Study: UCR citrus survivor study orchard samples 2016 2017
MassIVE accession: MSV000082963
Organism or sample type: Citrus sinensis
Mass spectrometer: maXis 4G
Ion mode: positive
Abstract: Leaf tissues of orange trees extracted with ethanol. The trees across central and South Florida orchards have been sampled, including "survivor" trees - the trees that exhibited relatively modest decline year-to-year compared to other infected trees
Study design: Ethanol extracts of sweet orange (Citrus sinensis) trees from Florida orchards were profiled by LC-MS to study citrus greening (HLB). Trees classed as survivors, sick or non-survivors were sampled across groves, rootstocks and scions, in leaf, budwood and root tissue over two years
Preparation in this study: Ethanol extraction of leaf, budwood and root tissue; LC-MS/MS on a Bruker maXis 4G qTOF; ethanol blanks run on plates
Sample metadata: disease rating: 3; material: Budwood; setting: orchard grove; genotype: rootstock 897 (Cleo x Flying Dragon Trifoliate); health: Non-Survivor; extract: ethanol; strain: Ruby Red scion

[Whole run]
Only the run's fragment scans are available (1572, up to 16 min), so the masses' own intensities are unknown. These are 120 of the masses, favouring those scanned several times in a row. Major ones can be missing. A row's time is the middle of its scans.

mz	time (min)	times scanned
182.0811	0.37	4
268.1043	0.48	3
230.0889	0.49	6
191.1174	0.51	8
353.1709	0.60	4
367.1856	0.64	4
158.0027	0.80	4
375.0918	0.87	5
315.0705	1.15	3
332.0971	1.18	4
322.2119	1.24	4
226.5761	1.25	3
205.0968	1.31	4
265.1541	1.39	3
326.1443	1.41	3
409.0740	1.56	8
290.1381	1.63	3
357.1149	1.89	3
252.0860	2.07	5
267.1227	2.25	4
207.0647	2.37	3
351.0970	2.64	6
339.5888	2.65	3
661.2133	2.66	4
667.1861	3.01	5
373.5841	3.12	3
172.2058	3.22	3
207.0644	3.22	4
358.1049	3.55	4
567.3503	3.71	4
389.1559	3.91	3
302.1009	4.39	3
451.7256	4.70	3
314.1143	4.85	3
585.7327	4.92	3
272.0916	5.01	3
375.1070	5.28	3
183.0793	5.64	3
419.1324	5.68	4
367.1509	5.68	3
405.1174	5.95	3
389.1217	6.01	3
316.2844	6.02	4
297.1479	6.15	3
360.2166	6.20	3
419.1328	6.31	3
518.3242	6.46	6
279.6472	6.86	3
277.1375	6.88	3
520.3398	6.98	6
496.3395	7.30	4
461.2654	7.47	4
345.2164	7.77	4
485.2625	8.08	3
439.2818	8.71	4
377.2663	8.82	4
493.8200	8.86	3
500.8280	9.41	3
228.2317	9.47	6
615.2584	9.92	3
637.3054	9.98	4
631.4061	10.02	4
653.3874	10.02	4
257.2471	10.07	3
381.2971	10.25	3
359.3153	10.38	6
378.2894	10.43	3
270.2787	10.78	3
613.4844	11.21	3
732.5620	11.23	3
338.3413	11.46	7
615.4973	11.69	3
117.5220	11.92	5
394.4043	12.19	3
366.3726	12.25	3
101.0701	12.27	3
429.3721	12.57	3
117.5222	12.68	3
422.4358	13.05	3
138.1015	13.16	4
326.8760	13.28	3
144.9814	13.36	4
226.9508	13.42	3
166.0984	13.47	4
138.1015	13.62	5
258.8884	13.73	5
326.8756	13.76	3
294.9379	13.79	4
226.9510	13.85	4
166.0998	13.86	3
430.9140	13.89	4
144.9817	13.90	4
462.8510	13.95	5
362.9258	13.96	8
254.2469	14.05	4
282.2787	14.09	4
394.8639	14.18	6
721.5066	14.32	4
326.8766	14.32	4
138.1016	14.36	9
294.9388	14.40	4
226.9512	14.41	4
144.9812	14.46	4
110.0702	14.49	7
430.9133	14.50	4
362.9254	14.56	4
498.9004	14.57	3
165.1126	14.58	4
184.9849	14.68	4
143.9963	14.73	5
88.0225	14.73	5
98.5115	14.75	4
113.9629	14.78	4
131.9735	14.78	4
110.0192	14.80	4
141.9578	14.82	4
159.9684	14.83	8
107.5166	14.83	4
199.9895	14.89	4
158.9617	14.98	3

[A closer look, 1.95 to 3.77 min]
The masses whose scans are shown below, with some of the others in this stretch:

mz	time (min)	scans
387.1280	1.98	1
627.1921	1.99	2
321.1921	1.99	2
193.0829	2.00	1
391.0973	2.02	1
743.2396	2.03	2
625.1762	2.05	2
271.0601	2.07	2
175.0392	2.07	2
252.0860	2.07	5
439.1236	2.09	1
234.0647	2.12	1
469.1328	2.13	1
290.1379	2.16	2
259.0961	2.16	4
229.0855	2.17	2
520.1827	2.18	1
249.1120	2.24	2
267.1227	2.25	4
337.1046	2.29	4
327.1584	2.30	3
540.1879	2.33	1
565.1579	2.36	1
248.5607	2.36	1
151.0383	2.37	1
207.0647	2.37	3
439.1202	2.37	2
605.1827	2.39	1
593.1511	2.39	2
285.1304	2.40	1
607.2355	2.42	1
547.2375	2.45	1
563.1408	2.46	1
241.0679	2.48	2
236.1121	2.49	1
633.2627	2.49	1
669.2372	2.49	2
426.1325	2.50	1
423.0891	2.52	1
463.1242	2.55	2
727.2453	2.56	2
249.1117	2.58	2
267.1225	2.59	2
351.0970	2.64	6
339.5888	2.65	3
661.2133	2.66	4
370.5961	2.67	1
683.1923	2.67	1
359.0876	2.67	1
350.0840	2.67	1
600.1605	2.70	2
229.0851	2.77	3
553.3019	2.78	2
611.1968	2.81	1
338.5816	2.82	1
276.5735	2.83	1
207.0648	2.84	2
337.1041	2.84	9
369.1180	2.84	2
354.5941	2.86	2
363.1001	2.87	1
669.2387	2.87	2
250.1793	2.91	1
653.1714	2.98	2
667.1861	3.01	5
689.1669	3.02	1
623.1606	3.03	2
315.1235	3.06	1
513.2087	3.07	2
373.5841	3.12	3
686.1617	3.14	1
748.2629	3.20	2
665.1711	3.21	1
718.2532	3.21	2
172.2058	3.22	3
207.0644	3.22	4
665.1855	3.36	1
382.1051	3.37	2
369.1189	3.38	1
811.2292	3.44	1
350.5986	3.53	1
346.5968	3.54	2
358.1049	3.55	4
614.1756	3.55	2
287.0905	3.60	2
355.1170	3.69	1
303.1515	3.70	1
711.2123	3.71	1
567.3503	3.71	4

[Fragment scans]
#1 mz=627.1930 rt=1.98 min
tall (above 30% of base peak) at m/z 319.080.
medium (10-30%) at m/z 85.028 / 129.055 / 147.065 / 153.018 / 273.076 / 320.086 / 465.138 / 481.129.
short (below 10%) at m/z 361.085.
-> Tentatively COc1cc(C2Oc3cc(O)cc(O)c3C(=O)C2OC2OC(COC3OC(C)C(O)C(O)C3O)C(O)C(O)C2O)ccc1O or a related isomer (C28H34O16, [M+H]+). Class: Flavonoids.
Peak assignments: 481.129 C22H25O12+ | 465.138 C22H25O11+ | 319.080 C16H15O7+ | 273.076 C15H13O5+ | 153.018 C7H5O4+ | 147.065 C6H11O4+ | 129.055 C6H9O3+ | 85.028 C4H5O2+
Chance of each structure for C28H34O16 [M+H]+: COc1cc(C2Oc3cc(O)cc(O)c3C(=O)C2OC2OC(COC3OC(C)C(O)C(O)C3O)C(O)C(O)C2O)ccc1O: 0.08 | COc1ccc(C2Oc3cc(OC4OC(CO)C(O)C(O)C4OC4OC(C)C(O)C(O)C4O)cc(O)c3C(=O)C2O)cc1O: 0.07 | not listed: 0.85

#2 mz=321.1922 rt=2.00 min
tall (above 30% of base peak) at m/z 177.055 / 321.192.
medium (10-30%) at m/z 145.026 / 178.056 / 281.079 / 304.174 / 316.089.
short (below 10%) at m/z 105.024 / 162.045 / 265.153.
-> C16H25N4O3+; most likely C16H24N4O3 as [M+H]+. No structure assigned. Class: Cinnamic acids and derivatives. A better scan would help confirm this.
Peak assignments: 321.192 precursor | 265.153 C14H21N2O3+ loss of C2H4N2 | 177.055 C10H9O3+
Chance of each structure for C16H24N4O3 [M+H]+: COc1cc(C=CC(=O)NCCCCCNC(=N)N)ccc1O (in silico): 0.17 | not listed: 0.83

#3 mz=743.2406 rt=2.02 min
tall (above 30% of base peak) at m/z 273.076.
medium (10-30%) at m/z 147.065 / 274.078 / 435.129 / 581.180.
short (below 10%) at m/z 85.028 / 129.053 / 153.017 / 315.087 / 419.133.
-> C33H43O19+; most likely C33H42O19 as [M+H]+. No structure assigned. Class: Flavonoids.
Peak assignments: 581.180 C27H33O14+ | 419.133 C21H23O9+ | 315.087 C17H15O6+ | 273.076 C15H13O5+ | 153.017 C7H5O4+ | 147.065 C6H11O4+ | 129.053 C6H9O3+ | 85.028 C4H5O2+

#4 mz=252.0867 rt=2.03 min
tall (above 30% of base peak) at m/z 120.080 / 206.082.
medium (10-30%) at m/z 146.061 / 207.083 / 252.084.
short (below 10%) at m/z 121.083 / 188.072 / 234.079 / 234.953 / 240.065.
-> C12H14NO5+; most likely C12H13NO5 as [M+H]+. No structure assigned. A better scan would help confirm this.
Peak assignments: 252.084 precursor | 206.082 C11H12NO3+ loss of CH2O2 | 146.061 C9H8NO+ | 120.080 C8H10N+
Chance of each structure for C12H13NO5 [M+H]+: n-carboxyacetyl-d-phenylalanine, O=C(O)CC(=O)NC(Cc1ccccc1)C(=O)O: 0.30 | 2-[(2-methoxy-2-oxoacetyl)amino]-3-phenylpropanoic acid, COC(=O)C(=O)NC(Cc1ccccc1)C(=O)O (in silico): 0.03 | not listed: 0.67

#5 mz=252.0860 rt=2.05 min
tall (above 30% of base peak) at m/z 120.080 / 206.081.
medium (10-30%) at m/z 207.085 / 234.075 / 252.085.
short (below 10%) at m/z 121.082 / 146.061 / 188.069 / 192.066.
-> Composition C12H14NO5+; not identified further. Class: Carboxylic acids and derivatives.
Peak assignments: 252.085 precursor | 234.075 C12H12NO4+ loss of H2O | 206.081 C11H12NO3+ loss of CH2O2 | 188.069 C11H10NO2+ loss of CH2O2 + H2O | 146.061 C9H8NO+ | 120.080 C8H10N+

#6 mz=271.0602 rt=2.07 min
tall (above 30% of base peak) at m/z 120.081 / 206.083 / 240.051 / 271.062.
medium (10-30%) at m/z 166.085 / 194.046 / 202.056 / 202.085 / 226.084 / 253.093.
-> Small ions: 120.081 C8H10N+. No formula scored well. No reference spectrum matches.

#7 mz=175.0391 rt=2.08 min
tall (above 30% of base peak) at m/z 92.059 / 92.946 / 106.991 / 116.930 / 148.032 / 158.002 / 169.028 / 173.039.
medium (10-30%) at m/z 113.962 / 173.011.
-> Ion formula probably C10H7O3+. A better scan would help confirm this. Much of the strong signal is not assigned to this ion.

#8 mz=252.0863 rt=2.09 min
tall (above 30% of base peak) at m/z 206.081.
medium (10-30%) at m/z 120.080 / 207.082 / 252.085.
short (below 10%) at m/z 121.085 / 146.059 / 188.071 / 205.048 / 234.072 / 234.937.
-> Tentatively n-carboxyacetyl-d-phenylalanine, O=C(O)CC(=O)NC(Cc1ccccc1)C(=O)O (C12H13NO5, [M+H]+).
Peak assignments: 252.085 precursor | 206.081 C11H12NO3+ loss of CH2O2 | 188.071 C11H10NO2+ loss of CH2O2 + H2O | 146.059 C9H8NO+ | 120.080 C8H10N+
Chance of each structure for C12H13NO5 [M+H]+: n-carboxyacetyl-d-phenylalanine, O=C(O)CC(=O)NC(Cc1ccccc1)C(=O)O: 0.66 | not listed: 0.34

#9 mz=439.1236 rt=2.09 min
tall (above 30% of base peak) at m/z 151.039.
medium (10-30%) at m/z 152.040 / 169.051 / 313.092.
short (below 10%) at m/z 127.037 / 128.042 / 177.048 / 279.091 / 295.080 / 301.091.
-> C20H23O11+; most likely C20H22O11 as [M+H]+. No structure assigned. Class: Tannins.
Peak assignments: 313.092 C14H17O8+ | 301.091 C13H17O8+ | 295.080 C14H15O7+ | 151.039 C8H7O3+ | 127.037 C6H7O3+
Chance of each structure for C20H22O11 [M+H]+: COc1cc(C(=O)OCC2OC(Oc3cc(O)cc(O)c3)C(O)C(O)C2O)ccc1O: 0.24 | COc1cc(C(=O)OCC2OC(Oc3c(C)occc3=O)C(O)C(O)C2O)ccc1O (in silico): 0.15 | not listed: 0.61

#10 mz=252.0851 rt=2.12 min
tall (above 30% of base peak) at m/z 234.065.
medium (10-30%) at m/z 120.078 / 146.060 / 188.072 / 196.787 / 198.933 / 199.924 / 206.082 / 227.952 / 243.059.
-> Composition C12H14NO5+; not identified further. A better scan would help confirm this. Much of the strong signal is not assigned to this ion.

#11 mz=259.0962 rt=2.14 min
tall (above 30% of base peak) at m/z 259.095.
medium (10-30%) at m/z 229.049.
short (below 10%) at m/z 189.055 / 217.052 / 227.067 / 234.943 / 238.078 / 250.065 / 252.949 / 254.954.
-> Ion formula probably C15H15O4+.

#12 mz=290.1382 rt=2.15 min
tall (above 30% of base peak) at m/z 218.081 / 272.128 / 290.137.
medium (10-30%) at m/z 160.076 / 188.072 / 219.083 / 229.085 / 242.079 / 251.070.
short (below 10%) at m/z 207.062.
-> Ion formula probably C16H20NO4+. A better scan would help confirm this.
Peak assignments: 290.137 precursor | 272.128 C16H18NO3+ loss of H2O | 242.079 C14H12NO3+ | 229.085 C14H13O3+ loss of C2H7NO | 218.081 C12H12NO3+ loss of C4H8O | 160.076 C10H10NO+
Chance of each structure for C16H19NO4 [M+H]+: COc1cccc2c(=O)c3c(n(C)c12)OC(C)(C)C(O)C3: 0.07 | Balfourodine, COc1cccc2c(=O)c3c(n(C)c12)OC(C(C)(C)O)C3: 0.05 | COc1ccc2c(c1)c1c(c(=O)n2C)CC(C(C)(C)O)O1: 0.03 | not listed: 0.85

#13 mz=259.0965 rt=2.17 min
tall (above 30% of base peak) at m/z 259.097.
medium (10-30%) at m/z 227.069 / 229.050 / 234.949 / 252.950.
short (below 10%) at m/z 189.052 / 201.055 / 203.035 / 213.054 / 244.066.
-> Losses from the precursor: CH4O to 227.069, C2H6O to 213.054. No formula scored well. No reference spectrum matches.

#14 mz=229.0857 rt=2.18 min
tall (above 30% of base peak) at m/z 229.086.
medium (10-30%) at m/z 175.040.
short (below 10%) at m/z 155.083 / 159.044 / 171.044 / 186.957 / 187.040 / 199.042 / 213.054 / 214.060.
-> Composition C14H13O3+; not identified further.

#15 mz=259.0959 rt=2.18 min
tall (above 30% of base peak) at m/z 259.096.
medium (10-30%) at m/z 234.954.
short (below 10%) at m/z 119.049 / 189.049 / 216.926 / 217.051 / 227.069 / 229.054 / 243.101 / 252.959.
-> Ion formula probably C15H15O4+.

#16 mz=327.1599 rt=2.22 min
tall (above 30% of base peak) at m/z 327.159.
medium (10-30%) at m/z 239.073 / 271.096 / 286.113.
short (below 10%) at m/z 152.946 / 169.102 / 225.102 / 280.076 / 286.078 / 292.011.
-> Ion formula probably C20H23O4+.

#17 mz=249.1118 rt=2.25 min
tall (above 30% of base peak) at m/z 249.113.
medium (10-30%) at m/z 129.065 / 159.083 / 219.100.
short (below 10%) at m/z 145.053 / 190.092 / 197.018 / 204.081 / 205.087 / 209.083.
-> Composition C14H17O4+; not identified further. A better scan would help confirm this.

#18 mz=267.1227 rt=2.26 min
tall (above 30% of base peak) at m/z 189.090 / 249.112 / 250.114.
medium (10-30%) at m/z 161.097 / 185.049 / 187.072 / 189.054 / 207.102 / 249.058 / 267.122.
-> C14H19O5+; most likely C14H18O5 as [M+H]+. No structure assigned.
Peak assignments: 267.122 precursor | 249.112 C14H17O4+ loss of H2O | 207.102 C12H15O3+ loss of C2H4O2 | 189.090 C12H13O2+ loss of C2H6O3 | 189.054 C11H9O3+

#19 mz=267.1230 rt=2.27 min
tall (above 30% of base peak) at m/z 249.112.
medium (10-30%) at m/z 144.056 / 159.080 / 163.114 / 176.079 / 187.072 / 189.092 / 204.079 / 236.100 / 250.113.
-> Ion formula probably C14H19O5+.
Peak assignments: 249.112 C14H17O4+ loss of H2O | 189.092 C12H13O2+ loss of C2H6O3 | 159.080 C11H11O+

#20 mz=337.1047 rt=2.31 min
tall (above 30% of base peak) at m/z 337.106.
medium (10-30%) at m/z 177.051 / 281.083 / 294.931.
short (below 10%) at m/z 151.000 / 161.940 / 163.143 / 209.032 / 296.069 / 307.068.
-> Ion formula probably C18H18NaO5+.

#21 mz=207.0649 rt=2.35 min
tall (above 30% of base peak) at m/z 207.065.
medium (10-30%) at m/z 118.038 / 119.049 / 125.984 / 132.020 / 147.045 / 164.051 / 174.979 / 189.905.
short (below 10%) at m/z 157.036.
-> C11H11O4+; most likely C11H10O4 as [M+H]+. No structure assigned.

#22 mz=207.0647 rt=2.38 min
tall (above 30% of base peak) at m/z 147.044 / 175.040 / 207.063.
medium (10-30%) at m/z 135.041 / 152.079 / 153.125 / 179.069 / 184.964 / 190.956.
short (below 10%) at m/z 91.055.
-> C11H11O4+; most likely C11H10O4 as [M+H]+. No structure assigned.

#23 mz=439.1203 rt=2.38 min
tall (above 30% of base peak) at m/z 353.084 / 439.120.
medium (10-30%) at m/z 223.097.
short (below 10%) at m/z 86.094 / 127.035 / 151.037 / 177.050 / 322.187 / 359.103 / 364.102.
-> C18H24NaO11+; most likely C18H24O11 as [M+Na]+. No structure assigned. Class: Tannins. A better scan would help confirm this.
Peak assignments: 223.097 C12H15O4+ | 151.037 C6H8NaO3+ | 127.035 C4H8NaO3+
Chance of each structure for C18H24O11 [M+Na]+: COc1cc(C(=O)OCC2OC(OC(C)(C)C(=O)O)C(O)C(O)C2O)ccc1O (in silico): 0.17 | not listed: 0.83

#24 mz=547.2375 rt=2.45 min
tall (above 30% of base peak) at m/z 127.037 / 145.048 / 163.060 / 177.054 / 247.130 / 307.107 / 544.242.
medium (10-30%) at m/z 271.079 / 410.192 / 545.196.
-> No formula scored well. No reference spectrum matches.

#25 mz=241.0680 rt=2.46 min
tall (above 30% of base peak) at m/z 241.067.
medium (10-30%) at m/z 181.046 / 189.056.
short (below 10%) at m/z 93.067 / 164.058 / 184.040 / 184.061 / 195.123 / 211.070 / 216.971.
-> Composition C9H14NaO6+; not identified further. A better scan would help confirm this.

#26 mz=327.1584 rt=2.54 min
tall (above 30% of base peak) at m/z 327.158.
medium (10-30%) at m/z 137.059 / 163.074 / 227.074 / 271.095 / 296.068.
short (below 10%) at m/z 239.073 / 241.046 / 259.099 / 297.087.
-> Ion formula probably C20H23O4+.

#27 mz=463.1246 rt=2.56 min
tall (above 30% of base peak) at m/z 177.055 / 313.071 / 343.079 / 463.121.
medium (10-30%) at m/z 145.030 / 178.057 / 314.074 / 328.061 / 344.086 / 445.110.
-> Ion formula probably C22H23O11+.
Peak assignments: 463.121 precursor | 445.110 C22H21O10+ loss of H2O | 343.079 C18H15O7+ | 313.071 C17H13O6+ | 177.055 C10H9O3+

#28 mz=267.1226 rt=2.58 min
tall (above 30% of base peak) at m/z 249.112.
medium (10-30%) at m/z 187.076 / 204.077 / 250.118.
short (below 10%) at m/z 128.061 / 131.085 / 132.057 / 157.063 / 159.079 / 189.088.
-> C14H19O5+; most likely C14H18O5 as [M+H]+. No structure assigned.
Peak assignments: 249.112 C14H17O4+ loss of H2O | 187.076 C12H11O2+ | 159.079 C11H11O+ | 157.063 C11H9O+ | 131.085 C10H11+

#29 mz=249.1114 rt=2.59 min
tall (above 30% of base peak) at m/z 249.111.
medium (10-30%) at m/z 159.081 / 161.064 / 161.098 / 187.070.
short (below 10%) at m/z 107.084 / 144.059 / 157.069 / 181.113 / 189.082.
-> Ion formula probably C14H17O4+.

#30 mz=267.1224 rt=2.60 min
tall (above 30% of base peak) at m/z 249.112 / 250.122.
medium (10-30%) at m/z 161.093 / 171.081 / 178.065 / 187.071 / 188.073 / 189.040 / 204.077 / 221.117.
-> C14H19O5+; most likely C14H18O5 as [M+H]+. No structure assigned.
Peak assignments: 249.112 C14H17O4+ loss of H2O | 221.117 C13H17O3+ loss of CH2O2 | 171.081 C12H11O+

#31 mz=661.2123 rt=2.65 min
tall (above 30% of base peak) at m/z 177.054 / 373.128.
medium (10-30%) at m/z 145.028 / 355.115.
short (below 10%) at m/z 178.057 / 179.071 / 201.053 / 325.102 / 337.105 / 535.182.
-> Composition C32H37O15+; not identified further.
Peak assignments: 535.182 C26H31O12+ | 373.128 C20H21O7+ | 355.115 C20H19O6+ | 337.105 C20H17O5+ | 201.053 C12H9O3+ | 179.071 C10H11O3+ | 177.054 C10H9O3+ | 145.028 C9H5O2+

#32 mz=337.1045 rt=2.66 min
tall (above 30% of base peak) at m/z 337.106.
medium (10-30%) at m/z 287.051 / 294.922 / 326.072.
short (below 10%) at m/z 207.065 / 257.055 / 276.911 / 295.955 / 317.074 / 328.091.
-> Ion formula probably C18H18NaO5+. This ion alone may not settle the call.

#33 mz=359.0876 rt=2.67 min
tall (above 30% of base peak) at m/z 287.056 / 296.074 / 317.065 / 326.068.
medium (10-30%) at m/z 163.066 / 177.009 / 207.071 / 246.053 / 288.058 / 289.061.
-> Ion formula probably C20H16NaO5+. This ion alone may not settle the call. Much of the strong signal is not assigned to this ion.

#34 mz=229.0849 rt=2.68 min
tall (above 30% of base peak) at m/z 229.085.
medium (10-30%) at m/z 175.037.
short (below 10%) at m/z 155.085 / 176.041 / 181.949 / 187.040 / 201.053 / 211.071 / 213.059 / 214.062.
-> Composition C14H13O3+; not identified further.

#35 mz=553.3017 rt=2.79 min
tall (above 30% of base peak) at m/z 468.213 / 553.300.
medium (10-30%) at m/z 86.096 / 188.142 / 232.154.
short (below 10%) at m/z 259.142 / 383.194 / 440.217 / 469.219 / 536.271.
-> C30H41N4O6+; most likely C30H40N4O6 as [M+H]+. No structure assigned.
Peak assignments: 553.300 precursor | 536.271 C30H38N3O6+ loss of NH3 | 468.213 C25H30N3O6+ loss of C5H11N | 259.142 C15H19N2O2+ | 232.154 C11H22NO4+ | 188.142 C13H18N+ | 86.096 C5H12N+

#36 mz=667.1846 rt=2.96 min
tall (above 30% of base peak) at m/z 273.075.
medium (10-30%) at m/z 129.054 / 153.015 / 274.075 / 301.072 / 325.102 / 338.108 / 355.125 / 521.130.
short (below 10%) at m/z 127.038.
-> Ion formula probably C30H35O17+.
Peak assignments: 521.130 C24H25O13+ | 355.125 C13H23O11+ | 273.075 C15H13O5+ | 129.054 C6H9O3+ | 127.038 C6H7O3+
Chance of each structure for C30H34O17 [M+H]+: 6''-O-Malonylnaringin, CC1OC(OC2C(Oc3cc(O)c4c(c3)OC(c3ccc(O)cc3)CC4=O)OC(COC(=O)CC(=O)O)C(O)C2O)C(O)C(O)C1O: 0.23 | not listed: 0.77

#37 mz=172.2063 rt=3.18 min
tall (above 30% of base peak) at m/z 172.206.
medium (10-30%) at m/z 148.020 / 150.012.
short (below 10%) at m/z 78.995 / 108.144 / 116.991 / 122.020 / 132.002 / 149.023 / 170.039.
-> Ion formula probably C11H26N+.

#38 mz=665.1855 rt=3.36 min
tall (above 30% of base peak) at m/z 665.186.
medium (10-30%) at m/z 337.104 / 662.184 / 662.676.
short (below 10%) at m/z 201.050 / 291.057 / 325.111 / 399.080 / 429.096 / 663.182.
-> Composition C32H34NaO14+; not identified further. This ion alone may not settle the call.
Peak assignments: 399.080 C22H16NaO6+ | 291.057 C7H15O12+ | 201.050 C10H10NaO3+

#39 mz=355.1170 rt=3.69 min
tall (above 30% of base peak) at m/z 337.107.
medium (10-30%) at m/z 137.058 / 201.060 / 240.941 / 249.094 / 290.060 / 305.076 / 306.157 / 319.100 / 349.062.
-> Ion formula probably C20H19O6+. Much of the strong signal is not assigned to this ion.

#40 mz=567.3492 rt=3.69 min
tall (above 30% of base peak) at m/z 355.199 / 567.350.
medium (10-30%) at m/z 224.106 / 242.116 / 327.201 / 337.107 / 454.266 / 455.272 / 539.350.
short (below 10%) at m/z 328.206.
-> C27H47N6O7+; most likely C27H46N6O7 as [M+H]+. No structure assigned. Class: Carboxylic acids and derivatives.
Peak assignments: 567.350 precursor | 539.350 C26H47N6O6+ loss of CO | 355.199 C16H27N4O5+ | 327.201 C15H27N4O4+ | 242.116 C15H16NO2+ | 224.106 C15H14NO+
Chance of each structure for C27H46N6O7 [M+H]+: Cyclo(glycylleucylvalylleucylprolylseryl), CC(C)CC1N=C(O)C(C(C)C)N=C(O)C(CC(C)C)N=C(O)CN=C(O)C(CO)N=C(O)C2CCCN2C1=O: 0.09 | CCC(C)C1NC(=O)CNC(=O)C(CO)NC(=O)C2CCCN2C(=O)C(C(C)CC)NC(=O)C(C(C)C)NC1=O (in silico): 0.06 | not listed: 0.85

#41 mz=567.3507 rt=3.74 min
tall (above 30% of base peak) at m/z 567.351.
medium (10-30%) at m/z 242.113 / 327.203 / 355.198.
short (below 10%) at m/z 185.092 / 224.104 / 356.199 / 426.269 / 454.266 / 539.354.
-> C27H47N6O7+; most likely C27H46N6O7 as [M+H]+. No structure assigned. Class: Carboxylic acids and derivatives.
Peak assignments: 567.351 precursor | 539.354 C26H47N6O6+ loss of CO | 426.269 C20H36N5O5+ | 355.198 C16H27N4O5+ | 242.113 C10H16N3O4+ | 185.092 C8H13N2O3+
Chance of each structure for C27H46N6O7 [M+H]+: Cyclo(glycylleucylvalylleucylprolylseryl), CC(C)CC1N=C(O)C(C(C)C)N=C(O)C(CC(C)C)N=C(O)CN=C(O)C(CO)N=C(O)C2CCCN2C1=O: 0.09 | CCC(C)C1NC(=O)CNC(=O)C(CO)NC(=O)C2CCCN2C(=O)C(C(C)CC)NC(=O)C(C(C)C)NC1=O (in silico): 0.06 | not listed: 0.85

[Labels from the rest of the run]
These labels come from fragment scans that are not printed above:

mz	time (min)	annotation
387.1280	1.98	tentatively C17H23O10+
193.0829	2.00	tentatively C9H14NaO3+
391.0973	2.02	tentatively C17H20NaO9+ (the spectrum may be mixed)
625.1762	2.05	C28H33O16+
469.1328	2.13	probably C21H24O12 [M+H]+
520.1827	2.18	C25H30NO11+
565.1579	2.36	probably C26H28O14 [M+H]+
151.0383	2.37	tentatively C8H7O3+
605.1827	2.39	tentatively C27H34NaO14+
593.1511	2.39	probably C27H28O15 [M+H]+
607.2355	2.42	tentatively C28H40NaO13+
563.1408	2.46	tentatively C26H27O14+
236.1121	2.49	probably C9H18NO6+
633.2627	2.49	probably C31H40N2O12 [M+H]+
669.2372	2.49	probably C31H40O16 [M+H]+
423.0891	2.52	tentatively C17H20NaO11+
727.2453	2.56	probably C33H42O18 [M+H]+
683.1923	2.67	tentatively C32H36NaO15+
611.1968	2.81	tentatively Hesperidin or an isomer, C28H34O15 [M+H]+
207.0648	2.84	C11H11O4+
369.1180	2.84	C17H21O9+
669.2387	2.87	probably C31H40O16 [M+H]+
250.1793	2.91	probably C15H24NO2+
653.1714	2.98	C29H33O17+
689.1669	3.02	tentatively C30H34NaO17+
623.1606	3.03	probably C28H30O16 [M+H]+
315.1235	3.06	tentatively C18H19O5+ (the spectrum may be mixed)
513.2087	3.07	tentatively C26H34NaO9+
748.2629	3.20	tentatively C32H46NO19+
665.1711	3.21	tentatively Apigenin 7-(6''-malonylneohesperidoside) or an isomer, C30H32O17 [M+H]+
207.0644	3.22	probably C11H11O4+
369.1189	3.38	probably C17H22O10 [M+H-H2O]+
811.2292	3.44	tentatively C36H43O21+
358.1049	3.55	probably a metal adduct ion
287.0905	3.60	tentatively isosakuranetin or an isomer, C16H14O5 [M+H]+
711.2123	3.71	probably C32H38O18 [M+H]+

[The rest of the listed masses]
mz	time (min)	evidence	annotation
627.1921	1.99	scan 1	tentatively COc1cc(C2Oc3cc(O)cc(O)c3C(=O)C2OC2OC(COC3OC(C)C(O)C(O)C3O)C(O)C(O)C2O)ccc1O or an isomer, C28H34O16 [M+H]+
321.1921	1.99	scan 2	probably C16H24N4O3 [M+H]+
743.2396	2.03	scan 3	probably C33H42O19 [M+H]+
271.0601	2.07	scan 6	unknown
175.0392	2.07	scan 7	tentatively C10H7O3+ (the spectrum may be mixed)
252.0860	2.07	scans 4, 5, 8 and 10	tentatively n-carboxyacetyl-d-phenylalanine, C12H13NO5 [M+H]+
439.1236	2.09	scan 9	probably C20H22O11 [M+H]+
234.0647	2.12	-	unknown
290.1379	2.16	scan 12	tentatively C16H20NO4+
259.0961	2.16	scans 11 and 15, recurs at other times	tentatively C15H15O4+ (perhaps background, or a peak's tail)
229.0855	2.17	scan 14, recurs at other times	probably C14H13O3+ (perhaps background, or a peak's tail)
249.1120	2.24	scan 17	probably C14H17O4+
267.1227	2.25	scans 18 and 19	probably C14H18O5 [M+H]+
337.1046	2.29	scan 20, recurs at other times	tentatively C18H18NaO5+ (perhaps background, or a peak's tail)
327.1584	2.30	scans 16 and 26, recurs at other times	tentatively C20H23O4+ (perhaps background, or a peak's tail)
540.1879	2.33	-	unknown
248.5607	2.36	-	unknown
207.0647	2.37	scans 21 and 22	probably C11H10O4 [M+H]+
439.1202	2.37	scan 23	probably C18H24O11 [M+Na]+
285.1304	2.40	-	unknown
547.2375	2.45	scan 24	unknown
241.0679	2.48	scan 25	probably C9H14NaO6+
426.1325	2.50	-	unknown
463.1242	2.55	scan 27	tentatively C22H23O11+
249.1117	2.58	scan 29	tentatively C14H17O4+
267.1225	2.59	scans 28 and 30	probably C14H18O5 [M+H]+
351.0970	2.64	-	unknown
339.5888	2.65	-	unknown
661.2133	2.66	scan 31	C32H37O15+
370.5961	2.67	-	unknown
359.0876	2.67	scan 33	tentatively C20H16NaO5+ (the spectrum may be mixed)
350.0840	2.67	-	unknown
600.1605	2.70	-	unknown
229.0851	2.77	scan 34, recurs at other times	probably C14H13O3+ (perhaps background, or a peak's tail)
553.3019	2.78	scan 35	probably C30H40N4O6 [M+H]+
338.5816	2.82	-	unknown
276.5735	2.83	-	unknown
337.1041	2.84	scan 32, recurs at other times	tentatively C18H18NaO5+ (perhaps background, or a peak's tail)
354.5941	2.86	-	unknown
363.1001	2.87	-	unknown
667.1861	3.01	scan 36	tentatively C30H35O17+
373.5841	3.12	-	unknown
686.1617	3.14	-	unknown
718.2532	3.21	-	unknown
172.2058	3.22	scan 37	tentatively C11H26N+
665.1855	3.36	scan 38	probably C32H34NaO14+
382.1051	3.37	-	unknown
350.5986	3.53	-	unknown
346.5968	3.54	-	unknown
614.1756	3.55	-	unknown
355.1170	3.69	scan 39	tentatively C20H19O6+ (the spectrum may be mixed)
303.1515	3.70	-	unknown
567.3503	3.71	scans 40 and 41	probably C27H46N6O7 [M+H]+